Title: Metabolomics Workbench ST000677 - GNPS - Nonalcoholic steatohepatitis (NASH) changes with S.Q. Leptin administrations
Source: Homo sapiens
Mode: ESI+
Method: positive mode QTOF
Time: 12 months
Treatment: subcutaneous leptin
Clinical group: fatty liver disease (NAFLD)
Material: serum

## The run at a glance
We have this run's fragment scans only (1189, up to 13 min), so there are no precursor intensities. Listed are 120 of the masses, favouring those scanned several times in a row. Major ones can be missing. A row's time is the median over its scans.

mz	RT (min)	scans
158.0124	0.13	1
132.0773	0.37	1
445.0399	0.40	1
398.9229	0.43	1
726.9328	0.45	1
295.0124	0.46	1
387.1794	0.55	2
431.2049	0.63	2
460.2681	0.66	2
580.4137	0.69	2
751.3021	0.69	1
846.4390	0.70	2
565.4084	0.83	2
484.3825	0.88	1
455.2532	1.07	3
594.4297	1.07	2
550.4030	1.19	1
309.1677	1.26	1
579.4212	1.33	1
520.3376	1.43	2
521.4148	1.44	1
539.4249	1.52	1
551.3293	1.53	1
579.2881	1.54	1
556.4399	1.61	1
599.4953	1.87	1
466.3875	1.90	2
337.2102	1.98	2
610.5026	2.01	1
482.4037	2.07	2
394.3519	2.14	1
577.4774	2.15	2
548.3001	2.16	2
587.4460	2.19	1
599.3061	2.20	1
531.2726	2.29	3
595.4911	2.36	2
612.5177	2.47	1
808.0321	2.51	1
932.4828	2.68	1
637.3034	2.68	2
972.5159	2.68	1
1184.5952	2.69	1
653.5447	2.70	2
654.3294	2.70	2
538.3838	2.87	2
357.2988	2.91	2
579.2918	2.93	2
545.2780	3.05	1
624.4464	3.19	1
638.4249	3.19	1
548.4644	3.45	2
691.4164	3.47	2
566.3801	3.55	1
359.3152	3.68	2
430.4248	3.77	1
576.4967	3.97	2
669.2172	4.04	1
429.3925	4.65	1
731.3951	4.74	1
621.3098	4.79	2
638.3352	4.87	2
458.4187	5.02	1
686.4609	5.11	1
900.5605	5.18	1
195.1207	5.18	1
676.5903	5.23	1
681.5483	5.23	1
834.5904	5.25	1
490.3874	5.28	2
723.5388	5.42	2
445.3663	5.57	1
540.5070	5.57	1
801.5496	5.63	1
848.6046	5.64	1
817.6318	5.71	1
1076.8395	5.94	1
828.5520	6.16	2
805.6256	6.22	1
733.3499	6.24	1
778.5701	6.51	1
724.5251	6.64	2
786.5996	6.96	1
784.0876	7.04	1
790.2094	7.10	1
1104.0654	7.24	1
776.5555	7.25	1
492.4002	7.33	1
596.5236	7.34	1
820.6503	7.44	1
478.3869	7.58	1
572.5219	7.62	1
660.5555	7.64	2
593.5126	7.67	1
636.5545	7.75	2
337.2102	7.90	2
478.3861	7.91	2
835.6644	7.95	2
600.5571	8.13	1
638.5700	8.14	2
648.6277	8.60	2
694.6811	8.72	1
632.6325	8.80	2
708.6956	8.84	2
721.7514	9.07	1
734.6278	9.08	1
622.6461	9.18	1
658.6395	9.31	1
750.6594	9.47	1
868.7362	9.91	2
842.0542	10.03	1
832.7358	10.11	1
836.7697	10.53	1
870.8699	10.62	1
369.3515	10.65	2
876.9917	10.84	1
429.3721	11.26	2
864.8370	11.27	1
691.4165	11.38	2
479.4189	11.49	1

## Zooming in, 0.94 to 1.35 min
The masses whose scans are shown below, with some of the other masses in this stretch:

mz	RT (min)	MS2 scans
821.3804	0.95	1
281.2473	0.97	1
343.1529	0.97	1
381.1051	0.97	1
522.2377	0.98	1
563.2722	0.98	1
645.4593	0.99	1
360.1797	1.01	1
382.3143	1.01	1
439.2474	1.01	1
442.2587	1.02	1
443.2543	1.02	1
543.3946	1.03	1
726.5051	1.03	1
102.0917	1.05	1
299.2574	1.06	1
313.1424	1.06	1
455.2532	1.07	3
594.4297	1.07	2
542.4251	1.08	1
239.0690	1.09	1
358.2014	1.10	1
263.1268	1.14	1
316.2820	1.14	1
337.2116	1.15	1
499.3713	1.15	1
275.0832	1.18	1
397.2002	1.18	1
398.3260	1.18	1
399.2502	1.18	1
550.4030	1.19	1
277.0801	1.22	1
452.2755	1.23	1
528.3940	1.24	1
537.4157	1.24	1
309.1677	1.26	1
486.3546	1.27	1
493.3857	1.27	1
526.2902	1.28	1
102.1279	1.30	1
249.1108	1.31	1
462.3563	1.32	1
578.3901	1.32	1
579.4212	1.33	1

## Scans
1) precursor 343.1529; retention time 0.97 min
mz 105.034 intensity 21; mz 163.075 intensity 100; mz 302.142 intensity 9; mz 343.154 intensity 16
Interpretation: Tentatively Di(propylene glycol) dibenzoate, CC(COCC(C)OC(=O)c1ccccc1)OC(=O)c1ccccc1 (C20H22O5, [M+H]+). Likely class: Benzene and substituted derivatives.
Possible structures for C20H22O5 [M+H]+ (probability):
- Di(propylene glycol) dibenzoate, CC(COCC(C)OC(=O)c1ccccc1)OC(=O)c1ccccc1: 69%
- 2-(2-benzoyloxypropoxy)propyl benzoate, CC(COC(=O)c1ccccc1)OCC(C)OC(=O)c1ccccc1: 9%
- 3-(3-benzoyloxypropoxy)propyl benzoate, O=C(OCCCOCCCOC(=O)c1ccccc1)c1ccccc1: 8%
- 2-(1-benzoyloxypropan-2-yloxy)propyl benzoate, CC(COC(=O)c1ccccc1)OC(C)COC(=O)c1ccccc1: 8%
- not listed: 6%
Peaks:
- 343.154: C20H23O5+ precursor
- 163.075: C10H11O2+
- 105.034: C7H5O+

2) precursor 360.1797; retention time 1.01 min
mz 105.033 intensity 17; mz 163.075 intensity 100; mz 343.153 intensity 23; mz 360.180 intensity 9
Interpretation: Elutes with scan 1, and together they fit one molecule, C20H22O5, as [M+H]+ there and [M+NH4]+ here. [M+NH4]+ of C20H22O5; a weak lead is Di(propylene glycol) dibenzoate, CC(COCC(C)OC(=O)c1ccccc1)OC(=O)c1ccccc1 or something close to it.
Possible structures for C20H22O5 [M+NH4]+ (probability):
- Di(propylene glycol) dibenzoate, CC(COCC(C)OC(=O)c1ccccc1)OC(=O)c1ccccc1: 40%
- 3-(3-benzoyloxypropoxy)propyl benzoate, O=C(OCCCOCCCOC(=O)c1ccccc1)c1ccccc1: 8%
- 2-(2-benzoyloxypropoxy)propyl benzoate, CC(COC(=O)c1ccccc1)OCC(C)OC(=O)c1ccccc1: 4%
- 2-(1-benzoyloxypropan-2-yloxy)propyl benzoate, CC(COC(=O)c1ccccc1)OC(C)COC(=O)c1ccccc1: 3%
- not listed: 45%
Peaks:
- 360.180: C20H26NO5+ precursor
- 343.153: C20H23O5+
- 163.075: C10H11O2+
- 105.033: C7H5O+

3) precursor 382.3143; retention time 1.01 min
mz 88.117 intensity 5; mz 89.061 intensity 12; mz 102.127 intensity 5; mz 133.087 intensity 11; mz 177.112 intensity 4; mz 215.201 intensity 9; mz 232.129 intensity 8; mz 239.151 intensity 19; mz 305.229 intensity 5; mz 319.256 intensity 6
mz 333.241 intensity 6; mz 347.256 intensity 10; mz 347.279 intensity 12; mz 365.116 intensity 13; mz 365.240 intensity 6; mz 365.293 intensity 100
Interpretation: Precursor loses H2O + NH3 to 347.279. Low-mass fragments fit 89.061 C4H9O2+. No confident formula. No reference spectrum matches.

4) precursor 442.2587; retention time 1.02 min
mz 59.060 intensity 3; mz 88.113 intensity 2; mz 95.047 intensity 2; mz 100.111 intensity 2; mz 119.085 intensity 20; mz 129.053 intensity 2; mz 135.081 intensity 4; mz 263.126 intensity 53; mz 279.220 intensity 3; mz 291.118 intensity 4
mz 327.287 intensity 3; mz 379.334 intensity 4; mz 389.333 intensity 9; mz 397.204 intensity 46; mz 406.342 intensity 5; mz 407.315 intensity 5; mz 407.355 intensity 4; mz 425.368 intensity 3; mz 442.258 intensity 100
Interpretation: Low-mass fragments fit 135.081 C9H11O+, 119.085 C9H11+, 59.060 C2H7N2+. No confident formula. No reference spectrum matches.

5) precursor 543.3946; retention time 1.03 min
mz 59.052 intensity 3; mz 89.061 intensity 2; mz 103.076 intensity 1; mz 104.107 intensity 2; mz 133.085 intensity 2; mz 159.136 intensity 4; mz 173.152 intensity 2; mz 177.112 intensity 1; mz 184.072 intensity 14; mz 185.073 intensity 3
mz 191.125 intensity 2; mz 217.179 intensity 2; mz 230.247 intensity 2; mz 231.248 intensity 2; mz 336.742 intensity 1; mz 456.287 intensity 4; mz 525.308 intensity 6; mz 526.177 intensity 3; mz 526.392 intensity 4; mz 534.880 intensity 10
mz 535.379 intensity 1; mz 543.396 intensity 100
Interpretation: Low-mass fragments fit 104.107 C5H14NO+, 103.076 C5H11O2+. No confident formula. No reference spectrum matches.

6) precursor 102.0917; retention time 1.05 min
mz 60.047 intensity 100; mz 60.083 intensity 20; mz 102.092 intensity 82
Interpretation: Ion formula probably C5H12NO+.

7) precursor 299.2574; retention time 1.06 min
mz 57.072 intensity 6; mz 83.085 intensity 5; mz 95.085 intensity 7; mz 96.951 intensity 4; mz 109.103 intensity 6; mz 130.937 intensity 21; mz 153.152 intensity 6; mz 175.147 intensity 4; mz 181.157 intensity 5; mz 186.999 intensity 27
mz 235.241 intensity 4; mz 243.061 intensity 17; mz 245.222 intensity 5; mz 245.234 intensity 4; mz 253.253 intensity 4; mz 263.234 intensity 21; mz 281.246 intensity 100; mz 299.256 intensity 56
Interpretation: C18H35O3+; most likely C18H34O3 as [M+H]+. No structure assigned. This scan alone may not settle the call.
Possible structures for C18H34O3 [M+H]+ (probability):
- 10-Oxooctadecanoic acid, CCCCCCCCC(=O)CCCCCCCCC(=O)O: 10%
- 12-Oxooctadecanoic acid, CCCCCCC(=O)CCCCCCCCCCC(=O)O: 6%
- 4-Oxooctadecanoic acid, CCCCCCCCCCCCCCC(=O)CCC(=O)O: 3%
- not listed: 81%
Peaks:
- 299.256: C18H35O3+ precursor
- 281.246: C18H33O2+
- 253.253: C17H33O+
- 235.241: C17H31+
- 181.157: C12H21O+
- 95.085: C7H11+
- 83.085: C6H11+

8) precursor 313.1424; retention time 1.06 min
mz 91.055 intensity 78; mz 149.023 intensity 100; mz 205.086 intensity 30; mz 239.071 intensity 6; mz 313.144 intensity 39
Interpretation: [M+H]+ of C19H20O4; probably Benzyl butyl phthalate, CCCCOC(=O)c1ccccc1C(=O)OCc1ccccc1 or a near isomer. Likely class: Benzene and substituted derivatives.
Possible structures for C19H20O4 [M+H]+ (probability):
- Benzyl butyl phthalate, CCCCOC(=O)c1ccccc1C(=O)OCc1ccccc1: 45%
- not listed: 55%
Peaks:
- 313.144: C19H21O4+ precursor
- 239.071: C15H11O3+
- 205.086: C12H13O3+
- 149.023: C8H5O3+

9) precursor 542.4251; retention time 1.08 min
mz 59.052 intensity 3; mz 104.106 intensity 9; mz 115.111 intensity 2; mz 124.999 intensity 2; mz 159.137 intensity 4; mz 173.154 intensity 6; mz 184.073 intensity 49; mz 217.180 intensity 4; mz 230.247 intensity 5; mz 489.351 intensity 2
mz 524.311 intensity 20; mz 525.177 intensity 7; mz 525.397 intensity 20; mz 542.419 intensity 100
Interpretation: Precursor loses NH3 to 525.397. Low-mass fragments fit 173.154 C10H21O2+, 104.106 C5H14NO+. No confident formula. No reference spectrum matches.

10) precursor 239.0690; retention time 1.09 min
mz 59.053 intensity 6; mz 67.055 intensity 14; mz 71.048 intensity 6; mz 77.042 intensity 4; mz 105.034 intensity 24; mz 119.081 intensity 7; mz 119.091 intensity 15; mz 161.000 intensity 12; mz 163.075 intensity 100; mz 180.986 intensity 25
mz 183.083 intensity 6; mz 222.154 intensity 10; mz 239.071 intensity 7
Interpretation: Ion formula probably C15H11O3+. The call may need more than this one scan.

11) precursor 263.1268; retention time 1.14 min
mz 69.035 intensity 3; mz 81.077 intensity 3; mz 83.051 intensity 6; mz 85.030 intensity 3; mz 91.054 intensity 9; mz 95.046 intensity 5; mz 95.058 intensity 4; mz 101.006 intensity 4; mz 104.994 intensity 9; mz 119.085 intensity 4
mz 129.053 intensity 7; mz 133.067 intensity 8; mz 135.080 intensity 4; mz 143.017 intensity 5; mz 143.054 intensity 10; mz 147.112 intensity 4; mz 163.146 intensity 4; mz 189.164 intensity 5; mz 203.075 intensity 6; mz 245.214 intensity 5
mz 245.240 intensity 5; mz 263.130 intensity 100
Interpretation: Low-mass fragments fit 147.112 C6H15N2O2+, 91.054 C7H7+. No confident formula. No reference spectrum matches.

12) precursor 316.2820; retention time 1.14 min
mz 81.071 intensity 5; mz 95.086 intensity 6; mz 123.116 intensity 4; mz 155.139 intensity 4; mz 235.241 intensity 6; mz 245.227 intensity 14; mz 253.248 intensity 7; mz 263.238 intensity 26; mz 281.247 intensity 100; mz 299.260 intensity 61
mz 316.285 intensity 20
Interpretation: C18H38NO3+; most likely C18H34O3 as [M+NH4]+. No structure assigned. Likely class: Fatty Acyls.
Possible structures for C18H34O3 [M+NH4]+ (probability):
- 10-Oxooctadecanoic acid, CCCCCCCCC(=O)CCCCCCCCC(=O)O: 19%
- FA 18:1+1O, CCCCCCCCC1OC1CCCCCCCC(=O)O: 13%
- 9-Oxooctadecanoic acid, CCCCCCCCCC(=O)CCCCCCCC(=O)O: 10%
- 8-oxo-octadecanoic acid, CCCCCCCCCCC(=O)CCCCCCC(=O)O: 3%
- 12-Oxooctadecanoic acid, CCCCCCC(=O)CCCCCCCCCCC(=O)O: 3%
- not listed: 52%
Peaks:
- 316.285: C18H38NO3+ precursor
- 299.260: C18H35O3+
- 281.247: C18H33O2+
- 263.238: C18H31O+
- 245.227: C18H29+
- 235.241: C17H31+
- 123.116: C9H15+
- 95.086: C7H11+

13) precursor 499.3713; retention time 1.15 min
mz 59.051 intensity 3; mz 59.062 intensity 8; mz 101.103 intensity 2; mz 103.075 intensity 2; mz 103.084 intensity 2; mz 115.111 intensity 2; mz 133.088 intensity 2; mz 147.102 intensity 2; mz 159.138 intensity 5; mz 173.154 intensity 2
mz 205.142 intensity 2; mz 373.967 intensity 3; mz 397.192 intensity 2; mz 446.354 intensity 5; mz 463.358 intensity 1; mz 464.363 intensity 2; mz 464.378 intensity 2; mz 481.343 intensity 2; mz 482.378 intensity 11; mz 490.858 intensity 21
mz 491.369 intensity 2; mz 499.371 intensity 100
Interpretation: Low-mass fragments fit 159.138 C9H19O2+, 147.102 C7H15O3+. No confident formula. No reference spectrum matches.

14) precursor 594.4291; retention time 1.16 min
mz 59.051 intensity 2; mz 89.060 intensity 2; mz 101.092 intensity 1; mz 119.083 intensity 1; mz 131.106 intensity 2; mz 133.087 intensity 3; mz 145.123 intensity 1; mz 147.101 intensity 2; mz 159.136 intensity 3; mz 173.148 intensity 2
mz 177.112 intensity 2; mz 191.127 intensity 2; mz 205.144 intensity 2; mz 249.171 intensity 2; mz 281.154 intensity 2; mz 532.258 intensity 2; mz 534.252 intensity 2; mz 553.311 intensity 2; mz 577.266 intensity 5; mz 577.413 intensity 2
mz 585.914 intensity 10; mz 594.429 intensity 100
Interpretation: Low-mass fragments fit 145.123 C8H17O2+, 89.060 C4H9O2+. No confident formula. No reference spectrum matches.

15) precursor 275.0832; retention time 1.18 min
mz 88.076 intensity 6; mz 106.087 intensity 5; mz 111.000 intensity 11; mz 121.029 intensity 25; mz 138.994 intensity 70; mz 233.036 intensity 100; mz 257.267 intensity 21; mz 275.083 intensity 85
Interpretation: C16H16ClO2+; most likely C16H15ClO2 as [M+H]+. No structure assigned. Likely class: Benzene and substituted derivatives.
Peaks:
- 275.083: C16H16ClO2+ precursor
- 233.036: C13H10ClO2+
- 138.994: C7H4ClO+
- 121.029: C7H5O2+
- 111.000: C6H4Cl+

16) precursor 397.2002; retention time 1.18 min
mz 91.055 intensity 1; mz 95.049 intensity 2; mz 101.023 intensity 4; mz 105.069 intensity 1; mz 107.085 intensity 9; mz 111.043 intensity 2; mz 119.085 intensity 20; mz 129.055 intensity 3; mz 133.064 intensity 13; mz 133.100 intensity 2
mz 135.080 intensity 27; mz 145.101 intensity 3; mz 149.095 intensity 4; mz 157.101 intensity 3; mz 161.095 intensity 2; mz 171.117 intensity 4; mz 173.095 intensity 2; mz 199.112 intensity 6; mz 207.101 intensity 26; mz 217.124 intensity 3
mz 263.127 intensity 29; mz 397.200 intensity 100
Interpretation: Ion formula probably C24H29O5+.
Possible structures for C24H30O6 [M+H-H2O]+ (probability):
- Dimethyldibenzylidene sorbitol, Cc1ccc(C2OC3COC(c4ccc(C)c(C)c4)OC3C(C(O)CO)O2)cc1C: 10%
- Cc1cc(C)cc(C2OC3COC(c4cc(C)cc(C)c4)OC3C(C(O)CO)O2)c1: 3%
- not listed: 87%
Peaks:
- 397.200: C24H29O5+ precursor
- 263.127: C15H19O4+
- 207.101: C12H15O3+
- 199.112: C14H15O+
- 173.095: C12H13O+
- 171.117: C13H15+
- 161.095: C11H13O+
- 157.101: C12H13+
- 149.095: C10H13O+
- 145.101: C11H13+
- 135.080: C9H11O+
- 133.100: C10H13+
- 133.064: C9H9O+
- 129.055: C6H9O3+
- 119.085: C9H11+
- 111.043: C6H7O2+
- 107.085: C8H11+
- 105.069: C8H9+
- 101.023: C4H5O3+
- 95.049: C6H7O+
- 91.055: C7H7+

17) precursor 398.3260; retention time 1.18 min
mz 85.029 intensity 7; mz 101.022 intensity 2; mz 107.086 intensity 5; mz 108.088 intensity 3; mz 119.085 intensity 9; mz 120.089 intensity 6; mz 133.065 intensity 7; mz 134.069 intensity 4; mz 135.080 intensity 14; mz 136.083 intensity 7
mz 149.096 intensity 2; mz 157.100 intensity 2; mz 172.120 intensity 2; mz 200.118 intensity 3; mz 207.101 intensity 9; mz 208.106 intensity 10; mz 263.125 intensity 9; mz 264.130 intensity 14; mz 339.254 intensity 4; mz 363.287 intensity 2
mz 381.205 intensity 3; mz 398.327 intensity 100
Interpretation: Ion formula probably C23H44NO4+.

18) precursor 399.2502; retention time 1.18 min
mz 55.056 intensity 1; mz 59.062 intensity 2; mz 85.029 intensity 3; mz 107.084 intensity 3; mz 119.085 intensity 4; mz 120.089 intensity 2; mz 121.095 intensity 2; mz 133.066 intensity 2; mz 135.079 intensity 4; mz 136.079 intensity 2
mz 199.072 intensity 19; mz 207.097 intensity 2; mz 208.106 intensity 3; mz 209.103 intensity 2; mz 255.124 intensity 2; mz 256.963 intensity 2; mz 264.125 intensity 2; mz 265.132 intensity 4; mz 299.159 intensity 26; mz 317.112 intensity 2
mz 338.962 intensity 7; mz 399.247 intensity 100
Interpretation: Ion formula C18H40O7P+; adduct and structure open. This scan alone may not settle the call.

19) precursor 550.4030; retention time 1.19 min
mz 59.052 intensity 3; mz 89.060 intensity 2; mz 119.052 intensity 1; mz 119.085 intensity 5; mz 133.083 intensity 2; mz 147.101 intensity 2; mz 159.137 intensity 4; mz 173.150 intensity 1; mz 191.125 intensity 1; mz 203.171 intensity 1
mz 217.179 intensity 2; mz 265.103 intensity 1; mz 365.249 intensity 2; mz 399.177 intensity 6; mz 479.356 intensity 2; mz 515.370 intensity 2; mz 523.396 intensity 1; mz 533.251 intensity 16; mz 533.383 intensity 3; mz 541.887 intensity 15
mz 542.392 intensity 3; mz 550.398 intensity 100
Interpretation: Low-mass fragments fit 119.085 C9H11+, 89.060 C4H9O2+. No confident formula. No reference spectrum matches.

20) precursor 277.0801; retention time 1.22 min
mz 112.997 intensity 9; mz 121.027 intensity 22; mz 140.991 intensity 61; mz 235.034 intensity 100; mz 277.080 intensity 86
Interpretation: Ion formula probably C16H16ClO2+. What was isolated is the M+2 isotope of that ion.

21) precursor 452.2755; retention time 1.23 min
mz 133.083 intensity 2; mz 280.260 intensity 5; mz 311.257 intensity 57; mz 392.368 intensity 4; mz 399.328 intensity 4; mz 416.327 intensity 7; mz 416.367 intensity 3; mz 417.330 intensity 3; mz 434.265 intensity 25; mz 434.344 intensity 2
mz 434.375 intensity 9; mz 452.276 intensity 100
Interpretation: LPE 16:1, C21H42NO7P, [M+H]+; lysophosphatidylethanolamine by its class-specific fragments.
Peaks:
- 452.276: C21H43NO7P+ precursor
- 434.265: C21H41NO6P+
- 311.257: C19H35O3+

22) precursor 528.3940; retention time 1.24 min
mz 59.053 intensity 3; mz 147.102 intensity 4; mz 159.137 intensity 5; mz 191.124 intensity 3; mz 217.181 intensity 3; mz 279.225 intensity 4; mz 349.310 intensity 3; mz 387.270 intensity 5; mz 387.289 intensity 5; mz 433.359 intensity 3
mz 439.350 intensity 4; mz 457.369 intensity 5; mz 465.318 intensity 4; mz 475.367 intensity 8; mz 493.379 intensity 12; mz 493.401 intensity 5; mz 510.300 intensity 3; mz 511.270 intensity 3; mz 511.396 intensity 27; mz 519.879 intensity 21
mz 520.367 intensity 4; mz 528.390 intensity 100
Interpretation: No confident formula. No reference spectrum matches.

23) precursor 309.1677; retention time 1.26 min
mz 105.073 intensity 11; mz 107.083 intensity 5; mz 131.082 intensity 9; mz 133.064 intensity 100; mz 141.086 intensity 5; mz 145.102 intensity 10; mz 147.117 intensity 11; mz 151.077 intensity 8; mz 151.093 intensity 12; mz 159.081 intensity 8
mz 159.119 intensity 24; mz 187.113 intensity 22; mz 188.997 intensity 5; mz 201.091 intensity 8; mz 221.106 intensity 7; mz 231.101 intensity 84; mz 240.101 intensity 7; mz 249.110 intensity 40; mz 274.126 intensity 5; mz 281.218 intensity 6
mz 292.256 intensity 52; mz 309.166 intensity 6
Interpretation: Precursor loses C6H10O5 to 147.117. Low-mass fragments fit 147.117 C11H15+, 145.102 C11H13+. No confident formula. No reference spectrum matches.

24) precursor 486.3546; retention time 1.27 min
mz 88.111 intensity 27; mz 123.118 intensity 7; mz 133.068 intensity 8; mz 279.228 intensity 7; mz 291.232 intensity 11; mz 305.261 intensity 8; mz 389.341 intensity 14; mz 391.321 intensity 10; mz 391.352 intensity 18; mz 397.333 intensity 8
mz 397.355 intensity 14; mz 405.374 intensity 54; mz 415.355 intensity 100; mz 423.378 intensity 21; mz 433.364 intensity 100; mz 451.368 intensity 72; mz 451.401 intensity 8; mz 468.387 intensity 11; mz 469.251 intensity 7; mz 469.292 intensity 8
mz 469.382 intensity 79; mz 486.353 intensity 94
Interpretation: Low-mass fragments fit 123.118 C9H15+, 88.111 C5H14N+. No confident formula. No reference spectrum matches.

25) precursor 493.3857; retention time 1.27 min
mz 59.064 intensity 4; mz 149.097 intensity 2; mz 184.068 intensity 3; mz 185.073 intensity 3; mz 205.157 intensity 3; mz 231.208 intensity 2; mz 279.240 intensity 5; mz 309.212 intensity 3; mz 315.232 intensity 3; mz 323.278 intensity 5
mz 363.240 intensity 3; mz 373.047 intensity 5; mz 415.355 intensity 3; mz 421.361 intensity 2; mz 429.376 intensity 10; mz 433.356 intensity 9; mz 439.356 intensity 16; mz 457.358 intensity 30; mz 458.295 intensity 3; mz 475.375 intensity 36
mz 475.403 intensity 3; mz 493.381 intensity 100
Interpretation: Precursor loses H2O to 475.375, 3 H2O to 439.356. No confident formula. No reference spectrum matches.

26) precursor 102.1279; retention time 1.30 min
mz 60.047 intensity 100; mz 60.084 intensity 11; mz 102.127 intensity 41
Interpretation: Ion formula probably C6H16N+. Some main peaks are unassigned, so the spectrum may be mixed.

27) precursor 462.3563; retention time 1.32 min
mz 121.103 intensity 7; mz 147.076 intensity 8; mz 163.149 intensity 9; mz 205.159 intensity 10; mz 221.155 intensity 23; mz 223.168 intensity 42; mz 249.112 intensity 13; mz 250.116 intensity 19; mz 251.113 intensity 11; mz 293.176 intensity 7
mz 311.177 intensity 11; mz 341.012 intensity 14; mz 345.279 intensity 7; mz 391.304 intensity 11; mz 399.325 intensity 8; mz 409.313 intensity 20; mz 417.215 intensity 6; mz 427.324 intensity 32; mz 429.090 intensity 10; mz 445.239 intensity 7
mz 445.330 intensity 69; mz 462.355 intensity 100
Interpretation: Ion formula C28H48NO4+; adduct and structure open. This scan alone may not settle the call.
Peaks:
- 462.355: C28H48NO4+ precursor
- 445.330: C28H45O4+
- 399.325: C27H43O2+
- 345.279: C23H37O2+
- 293.176: C17H25O4+
- 251.113: C13H17NO4+•
- 249.112: C14H17O4+
- 223.168: C14H23O2+
- 205.159: C14H21O+
- 163.149: C12H19+

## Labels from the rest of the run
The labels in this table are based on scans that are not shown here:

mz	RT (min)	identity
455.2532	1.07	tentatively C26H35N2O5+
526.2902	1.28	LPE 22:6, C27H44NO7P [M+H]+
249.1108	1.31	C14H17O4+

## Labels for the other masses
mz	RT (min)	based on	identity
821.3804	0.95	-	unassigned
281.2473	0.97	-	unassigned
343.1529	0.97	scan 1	tentatively Di(propylene glycol) dibenzoate, C20H22O5 [M+H]+, usually a lab contaminant
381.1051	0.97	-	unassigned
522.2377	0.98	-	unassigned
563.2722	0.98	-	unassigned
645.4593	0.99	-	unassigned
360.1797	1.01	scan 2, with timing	probably [M+NH4]+ of the molecule that gives 343.1529 (tentatively Di(propylene glycol) dibenzoate), usually a lab contaminant
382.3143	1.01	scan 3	unassigned
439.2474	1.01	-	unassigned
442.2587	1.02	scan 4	unassigned
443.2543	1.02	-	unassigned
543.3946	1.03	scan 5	unassigned
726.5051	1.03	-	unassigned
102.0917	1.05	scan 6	tentatively C5H12NO+
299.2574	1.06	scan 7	probably C18H34O3 [M+H]+
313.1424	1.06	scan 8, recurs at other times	likely Benzyl butyl phthalate or an isomer, C19H20O4 [M+H]+, usually a lab contaminant (perhaps background, or a peak's tail)
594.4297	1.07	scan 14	unassigned
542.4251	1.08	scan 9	unassigned
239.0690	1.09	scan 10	tentatively C15H11O3+
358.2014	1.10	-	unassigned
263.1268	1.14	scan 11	unassigned
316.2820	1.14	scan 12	probably C18H34O3 [M+NH4]+
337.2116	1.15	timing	probably [M+K]+ of the molecule that gives 316.2820 (C18H34O3)
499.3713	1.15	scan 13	unassigned
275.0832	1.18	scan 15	probably C16H15ClO2 [M+H]+
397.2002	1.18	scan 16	tentatively C24H29O5+
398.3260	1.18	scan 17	tentatively C23H44NO4+
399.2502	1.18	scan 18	probably C18H40O7P+
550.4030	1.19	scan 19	unassigned
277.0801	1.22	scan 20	perhaps an isotope peak of C16H16ClO2+
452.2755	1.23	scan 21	LPE 16:1, C21H42NO7P [M+H]+
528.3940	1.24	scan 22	unassigned
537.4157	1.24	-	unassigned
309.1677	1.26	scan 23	unassigned
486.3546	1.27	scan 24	unassigned
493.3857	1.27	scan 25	unassigned
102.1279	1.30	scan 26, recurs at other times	tentatively C6H16N+ (the spectrum may be mixed) (perhaps background, or a peak's tail)
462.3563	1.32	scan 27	probably C28H48NO4+
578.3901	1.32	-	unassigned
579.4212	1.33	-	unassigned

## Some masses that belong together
- At 0.97 min, 2 masses probably come from one molecule, tentatively Di(propylene glycol) dibenzoate (C20H22O5), usually a lab contaminant: 343.1529 [M+H]+ and 360.1797 [M+NH4]+.
- At 1.14 min, 2 masses probably come from one molecule, C18H34O3: 316.2820 [M+NH4]+ and 337.2116 [M+K]+.